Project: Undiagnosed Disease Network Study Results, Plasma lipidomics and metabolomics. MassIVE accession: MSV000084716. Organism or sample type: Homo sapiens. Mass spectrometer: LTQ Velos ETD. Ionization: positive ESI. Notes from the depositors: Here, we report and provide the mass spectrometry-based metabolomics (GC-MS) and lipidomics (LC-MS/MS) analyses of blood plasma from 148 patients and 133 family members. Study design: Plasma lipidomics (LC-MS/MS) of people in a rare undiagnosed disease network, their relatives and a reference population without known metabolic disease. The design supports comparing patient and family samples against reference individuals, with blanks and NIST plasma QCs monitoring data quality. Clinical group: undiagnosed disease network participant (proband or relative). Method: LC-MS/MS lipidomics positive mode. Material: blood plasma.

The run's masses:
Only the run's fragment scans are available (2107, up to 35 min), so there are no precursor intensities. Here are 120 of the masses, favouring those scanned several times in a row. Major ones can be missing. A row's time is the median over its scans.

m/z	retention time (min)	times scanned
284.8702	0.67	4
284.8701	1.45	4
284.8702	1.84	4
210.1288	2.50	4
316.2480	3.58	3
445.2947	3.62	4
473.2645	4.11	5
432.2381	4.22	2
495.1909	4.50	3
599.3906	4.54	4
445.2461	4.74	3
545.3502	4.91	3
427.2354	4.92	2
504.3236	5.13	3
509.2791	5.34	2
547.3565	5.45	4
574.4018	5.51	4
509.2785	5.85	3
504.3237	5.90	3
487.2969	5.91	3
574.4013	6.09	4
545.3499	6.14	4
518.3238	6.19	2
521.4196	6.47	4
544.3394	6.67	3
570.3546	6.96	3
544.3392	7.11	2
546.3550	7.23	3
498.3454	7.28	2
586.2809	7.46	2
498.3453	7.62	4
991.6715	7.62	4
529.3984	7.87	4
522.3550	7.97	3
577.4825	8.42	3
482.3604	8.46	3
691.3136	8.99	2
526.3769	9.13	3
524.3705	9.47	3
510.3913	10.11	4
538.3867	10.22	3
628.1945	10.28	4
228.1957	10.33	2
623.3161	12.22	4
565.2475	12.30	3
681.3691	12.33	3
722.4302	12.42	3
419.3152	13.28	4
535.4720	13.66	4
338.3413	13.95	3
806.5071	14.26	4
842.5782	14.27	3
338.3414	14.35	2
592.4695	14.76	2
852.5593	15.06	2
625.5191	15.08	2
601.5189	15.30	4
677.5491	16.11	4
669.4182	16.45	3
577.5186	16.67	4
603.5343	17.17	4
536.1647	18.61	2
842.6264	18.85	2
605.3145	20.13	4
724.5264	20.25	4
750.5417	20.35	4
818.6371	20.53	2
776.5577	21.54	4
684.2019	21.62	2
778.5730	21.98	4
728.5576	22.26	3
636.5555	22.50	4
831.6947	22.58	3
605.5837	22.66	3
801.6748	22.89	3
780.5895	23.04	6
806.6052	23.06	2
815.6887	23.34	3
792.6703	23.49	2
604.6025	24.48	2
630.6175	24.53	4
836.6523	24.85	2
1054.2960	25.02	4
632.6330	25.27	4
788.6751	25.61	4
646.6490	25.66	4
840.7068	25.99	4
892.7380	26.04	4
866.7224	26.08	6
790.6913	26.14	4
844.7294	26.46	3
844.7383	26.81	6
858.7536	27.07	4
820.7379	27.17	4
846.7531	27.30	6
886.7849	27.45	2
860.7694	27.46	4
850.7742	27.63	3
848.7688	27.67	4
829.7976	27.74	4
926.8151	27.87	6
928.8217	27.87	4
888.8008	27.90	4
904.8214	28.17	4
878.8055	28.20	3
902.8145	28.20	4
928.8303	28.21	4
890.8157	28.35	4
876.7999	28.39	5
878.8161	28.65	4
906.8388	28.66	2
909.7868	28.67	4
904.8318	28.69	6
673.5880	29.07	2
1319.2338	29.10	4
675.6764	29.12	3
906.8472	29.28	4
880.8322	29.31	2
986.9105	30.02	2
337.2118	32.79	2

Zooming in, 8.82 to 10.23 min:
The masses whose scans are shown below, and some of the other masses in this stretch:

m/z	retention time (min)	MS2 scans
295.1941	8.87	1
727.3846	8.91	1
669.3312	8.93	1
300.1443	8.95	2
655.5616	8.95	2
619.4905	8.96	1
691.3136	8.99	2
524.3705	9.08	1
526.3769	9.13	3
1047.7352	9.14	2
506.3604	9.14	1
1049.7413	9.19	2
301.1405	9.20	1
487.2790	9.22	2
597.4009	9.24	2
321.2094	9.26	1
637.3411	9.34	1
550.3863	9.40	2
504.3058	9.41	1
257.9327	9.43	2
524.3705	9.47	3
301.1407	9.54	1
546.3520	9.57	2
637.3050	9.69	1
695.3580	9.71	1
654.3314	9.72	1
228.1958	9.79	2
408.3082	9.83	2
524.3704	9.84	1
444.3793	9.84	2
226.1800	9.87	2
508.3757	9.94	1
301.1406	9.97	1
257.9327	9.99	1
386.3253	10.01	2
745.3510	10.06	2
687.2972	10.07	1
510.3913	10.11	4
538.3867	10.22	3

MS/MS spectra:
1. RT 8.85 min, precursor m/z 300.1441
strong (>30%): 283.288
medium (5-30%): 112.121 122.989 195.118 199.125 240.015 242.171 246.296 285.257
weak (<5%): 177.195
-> Ion formula probably C15H18N5O2+. This scan alone may not settle the call. Much of the strong signal is not assigned to this ion.

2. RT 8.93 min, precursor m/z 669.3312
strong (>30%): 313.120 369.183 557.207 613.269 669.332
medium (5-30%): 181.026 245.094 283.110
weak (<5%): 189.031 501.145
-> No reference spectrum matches. Ranked ion formulas (unconfirmed): C34H55O9P2+, score 0.20. Losses from the precursor: C4H8 to 613.269.

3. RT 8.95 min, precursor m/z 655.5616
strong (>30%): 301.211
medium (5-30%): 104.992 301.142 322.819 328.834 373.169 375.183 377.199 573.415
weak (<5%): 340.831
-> Ion formula probably C38H75N2O6+. This scan alone may not settle the call. Confidence 0.78.
Peaks: m/z 301.211 C15H29N2O4+

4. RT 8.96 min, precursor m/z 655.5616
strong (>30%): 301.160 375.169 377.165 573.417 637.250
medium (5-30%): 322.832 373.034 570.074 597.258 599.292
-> Ion formula probably C38H75N2O6+. This scan alone may not settle the call.

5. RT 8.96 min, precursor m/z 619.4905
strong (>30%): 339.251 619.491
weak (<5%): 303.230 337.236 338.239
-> Ion formula probably C36H68NaO6+. This scan alone may not settle the call. Confidence 0.88.
Peaks: m/z 337.236 C18H34NaO4+; m/z 339.251 C18H36NaO4+; m/z 619.491 C36H68NaO6+ (precursor)

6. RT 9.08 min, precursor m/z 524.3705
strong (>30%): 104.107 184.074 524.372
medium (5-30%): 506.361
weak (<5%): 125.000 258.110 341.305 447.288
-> [M+H]+ of LPC 18:0, C26H54NO7P (rule-based lipid annotation). The spectrum gives chain length, not branching or attachment site.
Peaks: m/z 104.107 C5H14NO+; m/z 184.074 C5H15NO4P+; m/z 506.361 C26H53NO6P+ loss of H2O; m/z 524.372 C26H55NO7P+ (precursor)

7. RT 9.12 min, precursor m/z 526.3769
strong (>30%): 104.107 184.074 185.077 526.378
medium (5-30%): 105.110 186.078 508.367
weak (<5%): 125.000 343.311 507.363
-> The ion is C26H55NO7P+. What was isolated is the M+2 isotope of that ion. Confidence 0.98.

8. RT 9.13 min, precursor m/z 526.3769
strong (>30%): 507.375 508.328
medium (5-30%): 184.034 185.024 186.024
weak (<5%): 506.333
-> Ion formula probably C26H55NO7P+. What was isolated is the M+2 isotope of that ion.

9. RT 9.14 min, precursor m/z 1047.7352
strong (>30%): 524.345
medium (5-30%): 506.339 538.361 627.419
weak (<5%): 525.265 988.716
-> Elutes with scan 6, and the two masses fit one molecule, C26H54NO7P, as [M+H]+ there and [2M+H]+ here. That would make the ion C52H109N2O14P2+.

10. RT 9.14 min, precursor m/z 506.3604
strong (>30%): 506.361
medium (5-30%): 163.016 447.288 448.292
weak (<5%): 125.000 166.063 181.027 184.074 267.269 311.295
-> Lipid LPC O-18:2 (C26H52NO6P, [M+H]+), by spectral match.
Peaks: m/z 125.000 C2H6O4P+; m/z 163.016 C5H8O4P+; m/z 181.027 C5H10O5P+; m/z 184.074 C5H15NO4P+; m/z 447.288 C23H44O6P+ loss of C3H9N; m/z 506.361 C26H53NO6P+ (precursor)

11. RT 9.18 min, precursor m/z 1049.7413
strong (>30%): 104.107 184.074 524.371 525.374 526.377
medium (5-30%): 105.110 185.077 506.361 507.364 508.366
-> The ion is C52H109N2O14P2+. What was isolated is the M+2 isotope of that ion. Confidence 0.93.

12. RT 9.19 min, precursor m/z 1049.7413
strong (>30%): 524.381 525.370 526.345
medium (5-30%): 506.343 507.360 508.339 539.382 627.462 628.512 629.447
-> The ion is C52H109N2O14P2+. What was isolated is the M+2 isotope of that ion.

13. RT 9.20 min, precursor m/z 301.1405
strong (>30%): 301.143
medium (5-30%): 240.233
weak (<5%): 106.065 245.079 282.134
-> The ion is C16H22NaO4+. This ion alone may not settle the call.

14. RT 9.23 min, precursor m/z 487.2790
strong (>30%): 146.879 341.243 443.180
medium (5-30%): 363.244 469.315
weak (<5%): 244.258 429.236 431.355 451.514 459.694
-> Ion formula probably C23H45NaO7P+. This scan alone may not settle the call.

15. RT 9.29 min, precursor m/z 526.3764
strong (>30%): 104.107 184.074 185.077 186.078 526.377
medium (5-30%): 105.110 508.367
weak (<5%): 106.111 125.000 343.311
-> Ion formula probably C26H55NO7P+. Confidence 0.87. Likely class: Glycerophospholipids. What was isolated is the M+2 isotope of that ion.

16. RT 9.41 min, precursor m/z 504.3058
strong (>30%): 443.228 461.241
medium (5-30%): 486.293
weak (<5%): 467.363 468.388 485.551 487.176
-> The ion is C23H48NNaO7P+. This scan alone may not settle the call. Much of the strong signal is not assigned to this ion.

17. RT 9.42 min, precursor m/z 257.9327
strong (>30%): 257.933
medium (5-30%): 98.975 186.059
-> Likely inorganic or metal-containing ion. This scan alone may not settle the call. Confidence 0.77.

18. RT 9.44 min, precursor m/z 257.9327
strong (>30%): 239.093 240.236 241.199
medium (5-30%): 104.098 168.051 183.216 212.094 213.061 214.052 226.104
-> Likely inorganic or metal-containing ion. This scan alone may not settle the call. Confidence 0.77.

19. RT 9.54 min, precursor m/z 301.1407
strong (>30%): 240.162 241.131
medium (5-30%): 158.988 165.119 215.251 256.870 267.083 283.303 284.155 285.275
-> The ion is C16H22NaO4+. This ion alone may not settle the call. Much of the strong signal is not assigned to this ion.

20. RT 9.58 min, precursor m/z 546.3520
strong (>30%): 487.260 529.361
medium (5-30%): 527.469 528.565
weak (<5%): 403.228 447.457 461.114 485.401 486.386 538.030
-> The ion is C26H54NNaO7P+. This scan alone may not settle the call. Much of the strong signal is not assigned to this ion.

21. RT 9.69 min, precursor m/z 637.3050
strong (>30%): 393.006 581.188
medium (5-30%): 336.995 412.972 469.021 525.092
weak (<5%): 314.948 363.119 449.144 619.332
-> Ion formula probably C33H51O8P2+. This scan alone may not settle the call. Much of the strong signal is not assigned to this ion.

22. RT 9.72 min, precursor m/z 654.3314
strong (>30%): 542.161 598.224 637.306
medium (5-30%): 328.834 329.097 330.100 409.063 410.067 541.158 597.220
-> Ion formula probably C33H54NO8P2+. The call may need more than this one scan. Much of the strong signal is not assigned to this ion.

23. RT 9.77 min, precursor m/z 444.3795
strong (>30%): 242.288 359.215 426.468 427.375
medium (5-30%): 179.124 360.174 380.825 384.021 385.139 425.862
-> Likely siloxane background ion. This scan alone may not settle the call. Confidence 0.93.

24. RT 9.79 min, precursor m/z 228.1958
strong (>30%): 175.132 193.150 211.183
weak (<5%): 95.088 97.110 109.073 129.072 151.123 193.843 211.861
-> Ion formula probably C13H26NO2+. This scan alone may not settle the call. Much of the strong signal is not assigned to this ion.

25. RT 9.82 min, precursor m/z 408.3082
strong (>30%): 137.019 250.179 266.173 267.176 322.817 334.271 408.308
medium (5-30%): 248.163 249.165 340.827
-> Ion formula probably C22H43NNaO4+. This ion alone may not settle the call.

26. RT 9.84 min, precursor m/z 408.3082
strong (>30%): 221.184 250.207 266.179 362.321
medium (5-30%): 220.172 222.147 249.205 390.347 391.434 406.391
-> Ion formula probably C22H43NNaO4+. This ion alone may not settle the call. Much of the strong signal is not assigned to this ion.

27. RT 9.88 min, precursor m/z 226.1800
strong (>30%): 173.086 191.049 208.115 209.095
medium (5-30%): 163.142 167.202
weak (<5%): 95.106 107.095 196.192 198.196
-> The ion is C13H24NO2+. This scan alone may not settle the call. Much of the strong signal is not assigned to this ion.

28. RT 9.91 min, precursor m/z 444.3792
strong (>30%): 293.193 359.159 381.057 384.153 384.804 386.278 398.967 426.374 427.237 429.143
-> Likely siloxane background ion. This scan alone may not settle the call. Confidence 0.93.

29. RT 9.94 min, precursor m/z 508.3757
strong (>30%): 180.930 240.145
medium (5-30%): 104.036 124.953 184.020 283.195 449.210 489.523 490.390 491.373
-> Ion formula probably C26H55NO6P+.

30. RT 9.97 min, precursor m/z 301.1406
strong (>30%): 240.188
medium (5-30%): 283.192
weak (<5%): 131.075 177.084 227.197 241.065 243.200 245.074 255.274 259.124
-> The ion is C16H22NaO4+. This ion alone may not settle the call. Much of the strong signal is not assigned to this ion.

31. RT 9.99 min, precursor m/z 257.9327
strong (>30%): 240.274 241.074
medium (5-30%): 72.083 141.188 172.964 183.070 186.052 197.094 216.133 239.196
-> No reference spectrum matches. Formula: undetermined.

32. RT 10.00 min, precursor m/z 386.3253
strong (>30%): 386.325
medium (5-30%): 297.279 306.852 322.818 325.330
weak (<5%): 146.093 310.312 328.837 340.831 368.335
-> Ion formula probably C22H44NO4+. This scan alone may not settle the call.

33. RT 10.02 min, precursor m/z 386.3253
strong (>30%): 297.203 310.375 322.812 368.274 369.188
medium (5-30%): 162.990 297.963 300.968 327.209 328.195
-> Ion formula probably C22H44NO4+. This scan alone may not settle the call. Much of the strong signal is not assigned to this ion.

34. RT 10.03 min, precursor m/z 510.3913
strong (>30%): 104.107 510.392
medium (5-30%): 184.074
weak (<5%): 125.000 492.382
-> Likely the lipid LPC O-18:0 (C26H56NO6P, [M+H]+). Confidence 0.75.
Peaks: m/z 104.107 C5H14NO+; m/z 184.074 C5H15NO4P+; m/z 510.392 C26H57NO6P+ (precursor)

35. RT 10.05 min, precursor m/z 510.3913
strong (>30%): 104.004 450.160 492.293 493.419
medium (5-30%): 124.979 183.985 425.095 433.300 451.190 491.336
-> Ion formula probably C26H57NO6P+. Much of the strong signal is not assigned to this ion.

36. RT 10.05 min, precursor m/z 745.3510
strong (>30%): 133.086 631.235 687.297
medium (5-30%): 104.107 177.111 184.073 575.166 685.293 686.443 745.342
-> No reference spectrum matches. Formula: undetermined. Small ions: 133.086 C6H13O3+, 104.107 C5H14NO+. Possible markers: 133.086 (polyethylene glycol unit).

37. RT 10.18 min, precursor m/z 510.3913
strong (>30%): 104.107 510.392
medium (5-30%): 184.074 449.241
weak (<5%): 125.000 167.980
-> Likely the lipid LPC O-18:0 (C26H56NO6P, [M+H]+). Confidence 0.75.
Peaks: m/z 104.107 C5H14NO+; m/z 184.074 C5H15NO4P+; m/z 510.392 C26H57NO6P+ (precursor)

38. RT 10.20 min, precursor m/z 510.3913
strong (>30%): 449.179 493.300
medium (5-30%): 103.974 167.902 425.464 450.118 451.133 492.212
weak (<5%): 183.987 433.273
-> Ion formula probably C26H57NO6P+. Much of the strong signal is not assigned to this ion.

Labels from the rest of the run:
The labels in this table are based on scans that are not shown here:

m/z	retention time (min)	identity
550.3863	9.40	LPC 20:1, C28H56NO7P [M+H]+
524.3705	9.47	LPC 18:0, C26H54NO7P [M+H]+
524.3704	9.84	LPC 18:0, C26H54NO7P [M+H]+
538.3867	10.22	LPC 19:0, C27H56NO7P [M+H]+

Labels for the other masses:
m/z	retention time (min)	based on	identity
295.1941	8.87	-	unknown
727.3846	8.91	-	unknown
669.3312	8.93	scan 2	unknown
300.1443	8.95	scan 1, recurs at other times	tentatively C15H18N5O2+ (the spectrum may be mixed) (perhaps background, or a peak's tail)
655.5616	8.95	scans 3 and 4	tentatively C38H75N2O6+
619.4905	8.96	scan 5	tentatively C36H68NaO6+
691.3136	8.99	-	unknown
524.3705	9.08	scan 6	LPC 18:0, C26H54NO7P [M+H]+
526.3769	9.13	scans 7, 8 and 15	perhaps an isotope peak of C26H55NO7P+
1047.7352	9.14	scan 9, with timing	probably [2M+H]+ of the molecule that gives 524.3705 (LPC 18:0)
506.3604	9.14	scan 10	putatively LPC O-18:2, C26H52NO6P [M+H]+
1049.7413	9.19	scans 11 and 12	perhaps an isotope peak of C52H109N2O14P2+
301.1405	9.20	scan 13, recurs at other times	probably C16H22NaO4+ (perhaps background, or a peak's tail)
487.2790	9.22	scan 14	tentatively C23H45NaO7P+
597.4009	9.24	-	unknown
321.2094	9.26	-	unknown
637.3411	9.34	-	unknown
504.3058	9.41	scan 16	probably C23H48NNaO7P+ (the spectrum may be mixed)
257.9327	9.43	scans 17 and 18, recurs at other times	probably an inorganic or metal-containing ion (perhaps background, or a peak's tail)
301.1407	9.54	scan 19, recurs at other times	probably C16H22NaO4+ (the spectrum may be mixed) (perhaps background, or a peak's tail)
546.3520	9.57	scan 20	probably C26H54NNaO7P+ (the spectrum may be mixed)
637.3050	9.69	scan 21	tentatively C33H51O8P2+ (the spectrum may be mixed)
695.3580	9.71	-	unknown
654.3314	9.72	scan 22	tentatively C33H54NO8P2+ (the spectrum may be mixed)
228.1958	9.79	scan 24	tentatively C13H26NO2+ (the spectrum may be mixed)
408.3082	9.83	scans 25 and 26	tentatively C22H43NNaO4+
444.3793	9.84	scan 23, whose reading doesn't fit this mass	unknown
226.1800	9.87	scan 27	probably C13H24NO2+ (the spectrum may be mixed)
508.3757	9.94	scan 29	tentatively C26H55NO6P+
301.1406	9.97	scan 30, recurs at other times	probably C16H22NaO4+ (the spectrum may be mixed) (perhaps background, or a peak's tail)
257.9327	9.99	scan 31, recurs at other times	unknown (perhaps background, or a peak's tail)
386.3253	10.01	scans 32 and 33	tentatively C22H44NO4+
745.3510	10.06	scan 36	unknown
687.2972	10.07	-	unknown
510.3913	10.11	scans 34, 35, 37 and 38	likely LPC O-18:0, C26H56NO6P [M+H]+

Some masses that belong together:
- At 9.08 min, 2 masses probably come from one molecule, LPC 18:0 (C26H54NO7P): 524.3705 [M+H]+ and 1047.7352 [2M+H]+.